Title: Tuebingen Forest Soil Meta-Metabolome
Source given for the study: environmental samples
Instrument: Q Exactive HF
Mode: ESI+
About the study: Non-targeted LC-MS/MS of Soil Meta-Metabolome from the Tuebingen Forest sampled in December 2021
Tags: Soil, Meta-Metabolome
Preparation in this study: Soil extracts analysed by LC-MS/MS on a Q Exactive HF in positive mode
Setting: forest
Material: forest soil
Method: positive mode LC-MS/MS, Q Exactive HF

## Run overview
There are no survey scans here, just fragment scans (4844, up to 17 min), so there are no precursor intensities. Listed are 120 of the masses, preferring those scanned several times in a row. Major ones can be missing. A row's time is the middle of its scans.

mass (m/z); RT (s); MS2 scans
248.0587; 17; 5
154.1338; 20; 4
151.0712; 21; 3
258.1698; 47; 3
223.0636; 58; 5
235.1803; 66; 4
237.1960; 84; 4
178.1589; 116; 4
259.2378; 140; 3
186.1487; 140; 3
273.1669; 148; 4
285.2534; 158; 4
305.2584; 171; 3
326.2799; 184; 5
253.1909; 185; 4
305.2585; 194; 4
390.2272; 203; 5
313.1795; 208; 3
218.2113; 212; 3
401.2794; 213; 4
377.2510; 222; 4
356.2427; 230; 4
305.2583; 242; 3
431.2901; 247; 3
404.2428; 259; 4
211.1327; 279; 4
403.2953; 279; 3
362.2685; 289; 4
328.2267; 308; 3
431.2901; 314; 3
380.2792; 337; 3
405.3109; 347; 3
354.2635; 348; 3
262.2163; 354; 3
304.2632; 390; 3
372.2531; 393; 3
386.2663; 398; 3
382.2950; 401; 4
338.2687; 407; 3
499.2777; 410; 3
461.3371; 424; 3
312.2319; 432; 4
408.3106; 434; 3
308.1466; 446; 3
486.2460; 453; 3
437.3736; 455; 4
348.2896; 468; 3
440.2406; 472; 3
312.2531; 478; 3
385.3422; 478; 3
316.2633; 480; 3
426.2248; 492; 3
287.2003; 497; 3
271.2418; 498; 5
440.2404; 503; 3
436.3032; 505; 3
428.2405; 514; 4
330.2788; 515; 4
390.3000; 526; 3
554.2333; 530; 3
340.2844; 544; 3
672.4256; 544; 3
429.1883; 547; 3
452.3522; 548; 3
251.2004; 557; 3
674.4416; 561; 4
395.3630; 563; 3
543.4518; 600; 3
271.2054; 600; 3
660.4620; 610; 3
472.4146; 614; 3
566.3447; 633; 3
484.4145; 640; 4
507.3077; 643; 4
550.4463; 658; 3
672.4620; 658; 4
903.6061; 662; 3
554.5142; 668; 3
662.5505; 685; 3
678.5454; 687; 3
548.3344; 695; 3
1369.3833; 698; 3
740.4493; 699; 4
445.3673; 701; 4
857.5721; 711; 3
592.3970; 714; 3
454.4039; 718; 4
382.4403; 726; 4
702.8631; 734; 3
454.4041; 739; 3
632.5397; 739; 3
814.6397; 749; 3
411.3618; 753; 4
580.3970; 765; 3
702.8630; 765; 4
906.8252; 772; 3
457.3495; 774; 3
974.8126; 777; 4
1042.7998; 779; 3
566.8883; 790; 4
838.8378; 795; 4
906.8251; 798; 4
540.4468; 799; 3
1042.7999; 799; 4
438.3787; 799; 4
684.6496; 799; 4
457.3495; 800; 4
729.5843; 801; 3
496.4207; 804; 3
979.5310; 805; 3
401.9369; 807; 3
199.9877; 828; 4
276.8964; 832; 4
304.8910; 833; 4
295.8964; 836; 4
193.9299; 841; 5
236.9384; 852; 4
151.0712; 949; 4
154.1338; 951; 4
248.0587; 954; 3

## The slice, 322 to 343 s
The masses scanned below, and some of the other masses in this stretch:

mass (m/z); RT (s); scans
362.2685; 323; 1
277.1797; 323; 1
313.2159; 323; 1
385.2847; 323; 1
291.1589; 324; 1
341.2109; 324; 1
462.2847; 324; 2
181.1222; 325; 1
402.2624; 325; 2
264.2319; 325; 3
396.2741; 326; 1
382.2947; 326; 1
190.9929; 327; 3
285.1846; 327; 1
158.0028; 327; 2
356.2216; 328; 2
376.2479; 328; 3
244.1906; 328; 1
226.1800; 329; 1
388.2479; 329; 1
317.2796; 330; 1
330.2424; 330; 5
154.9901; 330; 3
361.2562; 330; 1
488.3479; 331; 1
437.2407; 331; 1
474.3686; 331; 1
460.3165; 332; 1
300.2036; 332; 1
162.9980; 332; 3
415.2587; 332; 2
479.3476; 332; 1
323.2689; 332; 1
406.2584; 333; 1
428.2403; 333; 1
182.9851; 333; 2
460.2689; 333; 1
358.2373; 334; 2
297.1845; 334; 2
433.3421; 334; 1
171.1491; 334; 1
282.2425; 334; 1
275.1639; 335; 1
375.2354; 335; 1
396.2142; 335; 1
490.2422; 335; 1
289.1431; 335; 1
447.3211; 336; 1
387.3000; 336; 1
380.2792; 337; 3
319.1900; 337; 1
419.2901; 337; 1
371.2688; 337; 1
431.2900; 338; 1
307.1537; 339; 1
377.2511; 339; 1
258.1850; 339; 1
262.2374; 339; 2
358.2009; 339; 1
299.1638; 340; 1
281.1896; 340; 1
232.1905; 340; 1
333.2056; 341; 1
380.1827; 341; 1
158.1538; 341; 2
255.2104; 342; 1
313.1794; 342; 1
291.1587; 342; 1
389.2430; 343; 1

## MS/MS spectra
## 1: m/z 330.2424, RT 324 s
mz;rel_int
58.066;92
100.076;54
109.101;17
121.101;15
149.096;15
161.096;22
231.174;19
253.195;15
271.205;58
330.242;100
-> Best ion formula, uncertain: C21H32NO2+.
Peaks: 58.066: C3H8N+; 100.076: C5H10NO+; 109.101: C8H13+; 149.096: C10H13O+; 161.096: C11H13O+; 231.174: C16H23O+; 253.195: C19H25+; 271.205: C19H27O+; 330.242: C21H32NO2+ (precursor)

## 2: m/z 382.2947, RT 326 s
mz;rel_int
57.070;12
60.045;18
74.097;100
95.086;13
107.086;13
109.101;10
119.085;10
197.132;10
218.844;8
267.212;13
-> Ion formula C22H40NO4+; adduct and structure open.
Peaks: 57.070: C4H9+; 95.086: C7H11+; 107.086: C8H11+; 109.101: C8H13+; 119.085: C9H11+; 197.132: C15H17+

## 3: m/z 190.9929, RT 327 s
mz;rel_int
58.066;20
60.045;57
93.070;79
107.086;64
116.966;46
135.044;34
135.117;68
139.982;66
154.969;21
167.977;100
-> Likely inorganic or metal-containing ion. A better scan would help confirm this.

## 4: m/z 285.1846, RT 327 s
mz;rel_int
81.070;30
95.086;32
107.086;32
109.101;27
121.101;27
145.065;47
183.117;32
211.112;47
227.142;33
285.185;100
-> Ion formula C19H25O2+; adduct and structure open.
Peaks: 81.070: C6H9+; 95.086: C7H11+; 107.086: C8H11+; 109.101: C8H13+; 145.065: C10H9O+; 183.117: C14H15+; 211.112: C15H15O+; 227.142: C16H19O+; 285.185: C19H25O2+ (precursor)

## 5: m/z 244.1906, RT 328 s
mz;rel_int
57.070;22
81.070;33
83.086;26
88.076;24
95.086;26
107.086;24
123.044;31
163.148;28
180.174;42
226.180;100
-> Ion formula C13H26NO3+; adduct and structure open.
Peaks: 57.070: C4H9+; 81.070: C6H9+; 83.086: C6H11+; 95.086: C7H11+; 107.086: C8H11+; 123.044: C7H7O2+; 163.148: C12H19+; 180.174: C12H22N+; 226.180: C13H24NO2+

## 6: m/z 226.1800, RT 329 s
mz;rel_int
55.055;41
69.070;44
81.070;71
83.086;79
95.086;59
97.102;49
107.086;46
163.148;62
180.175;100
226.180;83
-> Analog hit: FA 13:1;O2 | [M+H-H2O]+ | delta -0.9840 | +HN -O. 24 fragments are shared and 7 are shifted. Ion formula C13H24NO2+. Reads as O replaced by NH (such as acid to amide). The link is tentative.
Peaks: 55.055: C4H7+; 69.070: C5H9+; 81.070: C6H9+; 83.086: C6H11+; 95.086: C7H11+; 97.102: C7H13+; 107.086: C8H11+; 163.148: C12H19+; 180.175: C12H22N+; 226.180: C13H24NO2+ (precursor)

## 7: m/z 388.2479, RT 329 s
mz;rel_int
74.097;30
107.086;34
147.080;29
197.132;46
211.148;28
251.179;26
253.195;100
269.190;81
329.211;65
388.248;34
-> Best ion formula, uncertain: C23H34NO4+.
Peaks: 74.097: C4H12N+; 107.086: C8H11+; 147.080: C10H11O+; 197.132: C15H17+; 211.148: C16H19+; 251.179: C19H23+; 253.195: C19H25+; 269.190: C19H25O+; 329.211: C21H29O3+; 388.248: C23H34NO4+ (precursor)

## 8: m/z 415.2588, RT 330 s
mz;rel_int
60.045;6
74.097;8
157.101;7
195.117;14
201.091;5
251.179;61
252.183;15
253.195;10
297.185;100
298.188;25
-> Best ion formula, uncertain: C24H35N2O4+.
Peaks: 60.045: C2H6NO+; 74.097: C4H12N+; 157.101: C12H13+; 195.117: C15H15+; 201.091: C13H13O2+; 251.179: C19H23+; 253.195: C19H25+; 297.185: C20H25O2+

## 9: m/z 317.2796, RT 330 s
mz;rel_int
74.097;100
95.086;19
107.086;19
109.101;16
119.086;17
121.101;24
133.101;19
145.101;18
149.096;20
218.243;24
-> Best ion formula, uncertain: C17H37N2O3+. A better scan would help confirm this.
Peaks: 74.097: C4H12N+; 95.086: C7H11+; 107.086: C8H11+; 109.101: C8H13+; 119.086: C9H11+; 149.096: C10H13O+

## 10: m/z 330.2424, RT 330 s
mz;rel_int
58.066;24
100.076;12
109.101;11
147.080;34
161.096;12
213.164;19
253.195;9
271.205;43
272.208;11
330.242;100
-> Best ion formula, uncertain: C21H32NO2+.
Peaks: 58.066: C3H8N+; 100.076: C5H10NO+; 109.101: C8H13+; 147.080: C10H11O+; 161.096: C11H13O+; 213.164: C16H21+; 253.195: C19H25+; 271.205: C19H27O+; 330.242: C21H32NO2+ (precursor)

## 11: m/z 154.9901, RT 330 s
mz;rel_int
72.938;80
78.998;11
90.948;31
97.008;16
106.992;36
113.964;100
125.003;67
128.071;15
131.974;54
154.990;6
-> Reads as iron adduct ion (FeC4H7N2O+).

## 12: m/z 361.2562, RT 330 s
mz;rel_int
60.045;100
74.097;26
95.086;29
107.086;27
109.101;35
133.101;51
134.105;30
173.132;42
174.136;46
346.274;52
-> C22H34NO3+; most likely C22H33NO3 as [M+H]+. No structure assigned. The selected precursor is its M+1 isotope peak.

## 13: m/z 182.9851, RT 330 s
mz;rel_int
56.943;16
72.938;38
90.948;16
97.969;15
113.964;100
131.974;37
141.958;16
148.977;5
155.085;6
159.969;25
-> Likely inorganic or metal-containing ion.

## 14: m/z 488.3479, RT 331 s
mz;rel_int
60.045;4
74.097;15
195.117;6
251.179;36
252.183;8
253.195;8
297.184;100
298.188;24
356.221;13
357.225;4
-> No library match. Ranked ion formulas (unconfirmed): C28H46N3O4+, score 0.27.

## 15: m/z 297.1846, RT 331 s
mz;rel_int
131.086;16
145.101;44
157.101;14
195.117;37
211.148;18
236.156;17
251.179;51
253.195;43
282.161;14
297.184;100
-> Ion formula C20H25O2+; adduct and structure open.
Peaks: 157.101: C12H13+; 195.117: C15H15+; 211.148: C16H19+; 236.156: C18H20+•; 251.179: C19H23+; 253.195: C19H25+; 282.161: C19H22O2+•; 297.184: C20H25O2+ (precursor)

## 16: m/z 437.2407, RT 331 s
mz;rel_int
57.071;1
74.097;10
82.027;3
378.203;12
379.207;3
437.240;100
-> Best ion formula, uncertain: C24H34N2NaO4+. This ion alone may not settle the call.
Peaks: 57.071: C4H9+; 74.097: C4H12N+; 82.027: C2H5NNaO+; 378.203: C22H29NNaO3+; 437.240: C24H34N2NaO4+ (precursor)

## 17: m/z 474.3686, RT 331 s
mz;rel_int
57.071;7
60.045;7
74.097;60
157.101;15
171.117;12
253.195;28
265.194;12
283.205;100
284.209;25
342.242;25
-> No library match. Formula: undetermined. Low-mass fragments fit 171.117 C13H15+, 157.101 C12H13+.

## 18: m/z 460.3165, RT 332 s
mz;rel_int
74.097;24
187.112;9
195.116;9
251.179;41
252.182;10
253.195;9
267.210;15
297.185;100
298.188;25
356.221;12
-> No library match. Ranked ion formulas (unconfirmed): C26H42N3O4+, score 0.49.

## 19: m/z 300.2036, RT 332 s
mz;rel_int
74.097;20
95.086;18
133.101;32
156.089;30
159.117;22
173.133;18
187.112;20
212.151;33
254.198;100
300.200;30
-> Ion formula C20H27O2+; adduct and structure open. The selected precursor is its M+1 isotope peak.

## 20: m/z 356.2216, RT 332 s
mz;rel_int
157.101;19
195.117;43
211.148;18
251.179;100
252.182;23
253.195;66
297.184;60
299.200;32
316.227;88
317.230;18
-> Best ion formula, uncertain: C22H30NO3+.
Peaks: 157.101: C12H13+; 195.117: C15H15+; 211.148: C16H19+; 251.179: C19H23+; 253.195: C19H25+; 297.184: C20H25O2+; 299.200: C20H27O2+

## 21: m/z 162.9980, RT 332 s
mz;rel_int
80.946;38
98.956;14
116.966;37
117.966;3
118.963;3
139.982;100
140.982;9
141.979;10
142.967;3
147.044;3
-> Likely inorganic or metal-containing ion.

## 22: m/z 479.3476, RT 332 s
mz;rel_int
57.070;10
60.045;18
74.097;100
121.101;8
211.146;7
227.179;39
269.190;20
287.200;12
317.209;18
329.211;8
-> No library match. Formula: undetermined. Low-mass fragments fit 57.070 C4H9+.

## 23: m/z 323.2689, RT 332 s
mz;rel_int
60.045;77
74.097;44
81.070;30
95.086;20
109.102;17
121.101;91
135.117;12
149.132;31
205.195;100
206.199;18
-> Ion formula C19H35N2O2+; adduct and structure open. This ion alone may not settle the call.
Peaks: 60.045: C2H6NO+; 74.097: C4H12N+; 81.070: C6H9+; 95.086: C7H11+; 109.102: C8H13+; 149.132: C11H17+; 205.195: C15H25+

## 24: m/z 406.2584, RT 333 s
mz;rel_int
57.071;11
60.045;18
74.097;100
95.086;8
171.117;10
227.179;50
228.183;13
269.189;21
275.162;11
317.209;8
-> Best ion formula, uncertain: C23H36NO5+.
Candidates for C23H32O5 [M+NH4]+, with the chance of each: 11alpha,17beta-Dihydroxyandrost-4-en-3-one diacetate, CC(=O)OC1CC2(C)C(OC(C)=O)CCC2C2CCC3=CC(=O)CCC3(C)C12 (8%); CC(=O)OC1CCC2(C)C(=CCC3C4CC(OC(C)=O)C(=O)C4(C)CCC32)C1 (5%); CC(=O)OC1CCC2C3C(C)CC4=CC(=O)CCC4(OC(C)=O)C3CCC12C (4%); none of these (83%)
Peaks: 57.071: C4H9+; 60.045: C2H6NO+; 74.097: C4H12N+; 95.086: C7H11+; 171.117: C13H15+; 227.179: C17H23+; 269.189: C19H25O+

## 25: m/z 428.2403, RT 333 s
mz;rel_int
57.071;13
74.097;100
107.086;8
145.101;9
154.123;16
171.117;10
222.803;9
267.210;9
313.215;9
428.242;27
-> Best ion formula, uncertain: C23H35NNaO5+. This ion alone may not settle the call.
Peaks: 57.071: C4H9+; 74.097: C4H12N+; 107.086: C8H11+; 154.123: C9H16NO+; 171.117: C13H15+; 267.210: C20H27+; 313.215: C21H29O2+; 428.242: C23H35NNaO5+ (precursor)

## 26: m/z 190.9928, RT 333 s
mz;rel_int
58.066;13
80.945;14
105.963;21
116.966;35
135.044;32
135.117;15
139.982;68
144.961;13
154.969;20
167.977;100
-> Likely inorganic or metal-containing ion.

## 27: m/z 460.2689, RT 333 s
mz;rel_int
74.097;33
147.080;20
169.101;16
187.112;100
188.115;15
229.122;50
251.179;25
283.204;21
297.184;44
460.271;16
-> Best ion formula, uncertain: C26H38NO6+.
Peaks: 74.097: C4H12N+; 147.080: C10H11O+; 169.101: C13H13+; 187.112: C13H15O+; 229.122: C15H17O2+; 251.179: C19H23+; 297.184: C20H25O2+; 460.271: C26H38NO6+ (precursor)

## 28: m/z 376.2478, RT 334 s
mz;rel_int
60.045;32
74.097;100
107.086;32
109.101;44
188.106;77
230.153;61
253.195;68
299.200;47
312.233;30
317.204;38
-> C22H34NO4+; most likely C22H33NO4 as [M+H]+. No structure assigned. A better scan would help confirm this.
Peaks: 60.045: C2H6NO+; 74.097: C4H12N+; 107.086: C8H11+; 109.101: C8H13+; 188.106: C12H14NO+; 230.153: C15H20NO+; 253.195: C19H25+; 312.233: C21H30NO+

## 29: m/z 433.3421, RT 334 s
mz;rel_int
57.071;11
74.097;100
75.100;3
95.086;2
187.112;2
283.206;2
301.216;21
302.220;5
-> Best ion formula, uncertain: C26H45N2O3+.
Peaks: 57.071: C4H9+; 74.097: C4H12N+; 301.216: C20H29O2+

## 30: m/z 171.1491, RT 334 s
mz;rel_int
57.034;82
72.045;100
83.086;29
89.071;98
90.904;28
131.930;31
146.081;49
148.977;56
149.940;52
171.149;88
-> C9H19N2O+; most likely C9H18N2O as [M+H]+. No structure assigned.

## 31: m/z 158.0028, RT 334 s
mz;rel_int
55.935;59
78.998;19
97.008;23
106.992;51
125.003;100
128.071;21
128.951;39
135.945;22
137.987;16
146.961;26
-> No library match. Formula: undetermined.

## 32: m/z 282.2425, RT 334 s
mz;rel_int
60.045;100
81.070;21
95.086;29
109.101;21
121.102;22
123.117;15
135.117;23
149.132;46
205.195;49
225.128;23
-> Ion formula C17H32NO2+; adduct and structure open.
Peaks: 81.070: C6H9+; 95.086: C7H11+; 109.101: C8H13+; 149.132: C11H17+; 205.195: C15H25+

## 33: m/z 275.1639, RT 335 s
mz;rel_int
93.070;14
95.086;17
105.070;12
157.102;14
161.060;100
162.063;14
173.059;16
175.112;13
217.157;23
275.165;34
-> Ion formula C17H23O3+; adduct and structure open.
Peaks: 93.070: C7H9+; 95.086: C7H11+; 105.070: C8H9+; 157.102: C12H13+; 161.060: C10H9O2+; 173.059: C11H9O2+; 175.112: C12H15O+; 275.165: C17H23O3+ (precursor)

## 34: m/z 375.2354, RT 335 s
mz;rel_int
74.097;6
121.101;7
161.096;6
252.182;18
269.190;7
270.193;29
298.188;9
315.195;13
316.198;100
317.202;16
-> Best ion formula, uncertain: C22H32NO4+. The selected precursor is its M+1 isotope peak.

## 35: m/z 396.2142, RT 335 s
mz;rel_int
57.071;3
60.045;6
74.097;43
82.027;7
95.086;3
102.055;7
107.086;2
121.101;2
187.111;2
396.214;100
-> C22H31NNaO4+; most likely C22H31NO4 as [M+Na]+. No structure assigned.
Peaks: 57.071: C4H9+; 60.045: C2H6NO+; 74.097: C4H12N+; 82.027: C2H5NNaO+; 95.086: C7H11+; 102.055: C4H8NO2+; 107.086: C8H11+; 396.214: C22H31NNaO4+ (precursor)

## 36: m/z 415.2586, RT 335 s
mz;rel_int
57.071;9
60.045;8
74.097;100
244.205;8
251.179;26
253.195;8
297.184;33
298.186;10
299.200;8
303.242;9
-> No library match. Formula: undetermined.

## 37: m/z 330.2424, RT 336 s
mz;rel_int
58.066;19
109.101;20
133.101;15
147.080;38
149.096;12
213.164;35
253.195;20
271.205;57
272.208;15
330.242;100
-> Best ion formula, uncertain: C21H32NO2+.
Peaks: 58.066: C3H8N+; 109.101: C8H13+; 147.080: C10H11O+; 149.096: C10H13O+; 213.164: C16H21+; 253.195: C19H25+; 271.205: C19H27O+; 330.242: C21H32NO2+ (precursor)

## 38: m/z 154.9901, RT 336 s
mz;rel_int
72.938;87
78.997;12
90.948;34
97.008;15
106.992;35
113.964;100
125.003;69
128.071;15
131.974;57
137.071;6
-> Reads as iron adduct ion (FeC4H7N2O+).

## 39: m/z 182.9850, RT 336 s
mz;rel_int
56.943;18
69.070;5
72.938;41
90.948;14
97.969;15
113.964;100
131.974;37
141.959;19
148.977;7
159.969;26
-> Likely inorganic or metal-containing ion.

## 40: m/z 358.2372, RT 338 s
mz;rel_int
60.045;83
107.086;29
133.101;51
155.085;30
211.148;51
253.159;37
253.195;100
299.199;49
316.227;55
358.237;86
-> C22H32NO3+; most likely C22H31NO3 as [M+H]+. No structure assigned.
Peaks: 60.045: C2H6NO+; 107.086: C8H11+; 155.085: C12H11+; 211.148: C16H19+; 253.159: C18H21O+; 253.195: C19H25+; 316.227: C20H30NO2+; 358.237: C22H32NO3+ (precursor)

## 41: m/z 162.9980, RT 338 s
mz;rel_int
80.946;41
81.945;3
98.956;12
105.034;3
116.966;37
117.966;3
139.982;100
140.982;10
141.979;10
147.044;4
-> Likely inorganic or metal-containing ion.

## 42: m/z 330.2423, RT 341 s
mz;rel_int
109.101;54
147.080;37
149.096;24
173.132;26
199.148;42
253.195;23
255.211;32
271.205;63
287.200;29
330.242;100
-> Best ion formula, uncertain: C21H32NO2+.
Peaks: 109.101: C8H13+; 147.080: C10H11O+; 149.096: C10H13O+; 199.148: C15H19+; 253.195: C19H25+; 255.211: C19H27+; 271.205: C19H27O+; 287.200: C19H27O2+; 330.242: C21H32NO2+ (precursor)

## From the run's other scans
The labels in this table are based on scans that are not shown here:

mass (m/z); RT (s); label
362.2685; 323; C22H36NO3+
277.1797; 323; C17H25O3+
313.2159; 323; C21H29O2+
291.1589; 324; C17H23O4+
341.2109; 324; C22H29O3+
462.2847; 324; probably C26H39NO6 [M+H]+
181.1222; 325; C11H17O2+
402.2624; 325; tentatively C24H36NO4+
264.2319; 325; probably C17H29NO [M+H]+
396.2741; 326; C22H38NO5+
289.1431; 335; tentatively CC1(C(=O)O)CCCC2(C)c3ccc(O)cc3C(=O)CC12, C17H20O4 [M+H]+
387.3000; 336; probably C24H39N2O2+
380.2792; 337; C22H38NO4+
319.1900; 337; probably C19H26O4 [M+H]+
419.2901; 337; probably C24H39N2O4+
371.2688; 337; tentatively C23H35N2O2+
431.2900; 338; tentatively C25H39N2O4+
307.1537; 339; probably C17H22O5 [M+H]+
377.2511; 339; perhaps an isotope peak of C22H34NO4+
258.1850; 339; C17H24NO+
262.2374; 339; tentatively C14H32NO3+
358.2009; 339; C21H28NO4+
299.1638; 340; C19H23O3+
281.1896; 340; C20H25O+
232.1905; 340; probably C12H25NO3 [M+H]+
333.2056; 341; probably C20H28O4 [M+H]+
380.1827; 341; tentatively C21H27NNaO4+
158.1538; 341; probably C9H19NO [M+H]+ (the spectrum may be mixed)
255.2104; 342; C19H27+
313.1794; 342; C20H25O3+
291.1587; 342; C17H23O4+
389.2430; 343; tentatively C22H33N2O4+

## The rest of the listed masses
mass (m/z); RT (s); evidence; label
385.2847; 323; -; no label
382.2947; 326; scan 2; C22H40NO4+
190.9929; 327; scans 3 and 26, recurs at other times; probably an inorganic or metal-containing ion (perhaps background, or a peak's tail)
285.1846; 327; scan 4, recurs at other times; C19H25O2+ (perhaps background, or a peak's tail)
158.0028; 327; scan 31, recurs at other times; no label (perhaps background, or a peak's tail)
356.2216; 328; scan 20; tentatively C22H30NO3+
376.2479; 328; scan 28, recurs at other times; probably C22H33NO4 [M+H]+ (perhaps background, or a peak's tail)
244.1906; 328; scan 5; C13H26NO3+
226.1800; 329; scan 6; C13H24NO2+
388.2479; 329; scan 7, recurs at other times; tentatively C23H34NO4+ (perhaps background, or a peak's tail)
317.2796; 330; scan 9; tentatively C17H37N2O3+
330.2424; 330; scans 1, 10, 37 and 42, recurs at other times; tentatively C21H32NO2+ (perhaps background, or a peak's tail)
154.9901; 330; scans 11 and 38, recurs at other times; probably an iron adduct ion (perhaps background, or a peak's tail)
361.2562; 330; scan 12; perhaps an isotope peak of C22H34NO3+
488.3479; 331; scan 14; no label
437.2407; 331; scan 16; tentatively C24H34N2NaO4+
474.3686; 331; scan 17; no label
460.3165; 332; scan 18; no label
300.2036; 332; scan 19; perhaps an isotope peak of C20H27O2+
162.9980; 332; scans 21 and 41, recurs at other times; probably an inorganic or metal-containing ion (perhaps background, or a peak's tail)
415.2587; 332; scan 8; tentatively C24H35N2O4+
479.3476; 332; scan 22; no label
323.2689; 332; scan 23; probably C19H35N2O2+
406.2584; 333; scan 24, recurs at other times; tentatively C23H36NO5+ (perhaps background, or a peak's tail)
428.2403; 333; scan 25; tentatively C23H35NNaO5+
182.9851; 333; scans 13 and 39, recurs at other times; probably an inorganic or metal-containing ion (perhaps background, or a peak's tail)
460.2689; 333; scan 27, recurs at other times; tentatively C26H38NO6+ (perhaps background, or a peak's tail)
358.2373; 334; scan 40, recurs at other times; probably C22H31NO3 [M+H]+ (perhaps background, or a peak's tail)
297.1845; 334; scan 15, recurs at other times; C20H25O2+ (perhaps background, or a peak's tail)
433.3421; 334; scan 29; tentatively C26H45N2O3+
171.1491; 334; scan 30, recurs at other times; probably C9H18N2O [M+H]+ (perhaps background, or a peak's tail)
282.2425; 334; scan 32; C17H32NO2+
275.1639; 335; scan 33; C17H23O3+
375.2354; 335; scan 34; perhaps an isotope peak of C22H32NO4+
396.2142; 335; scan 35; probably C22H31NO4 [M+Na]+
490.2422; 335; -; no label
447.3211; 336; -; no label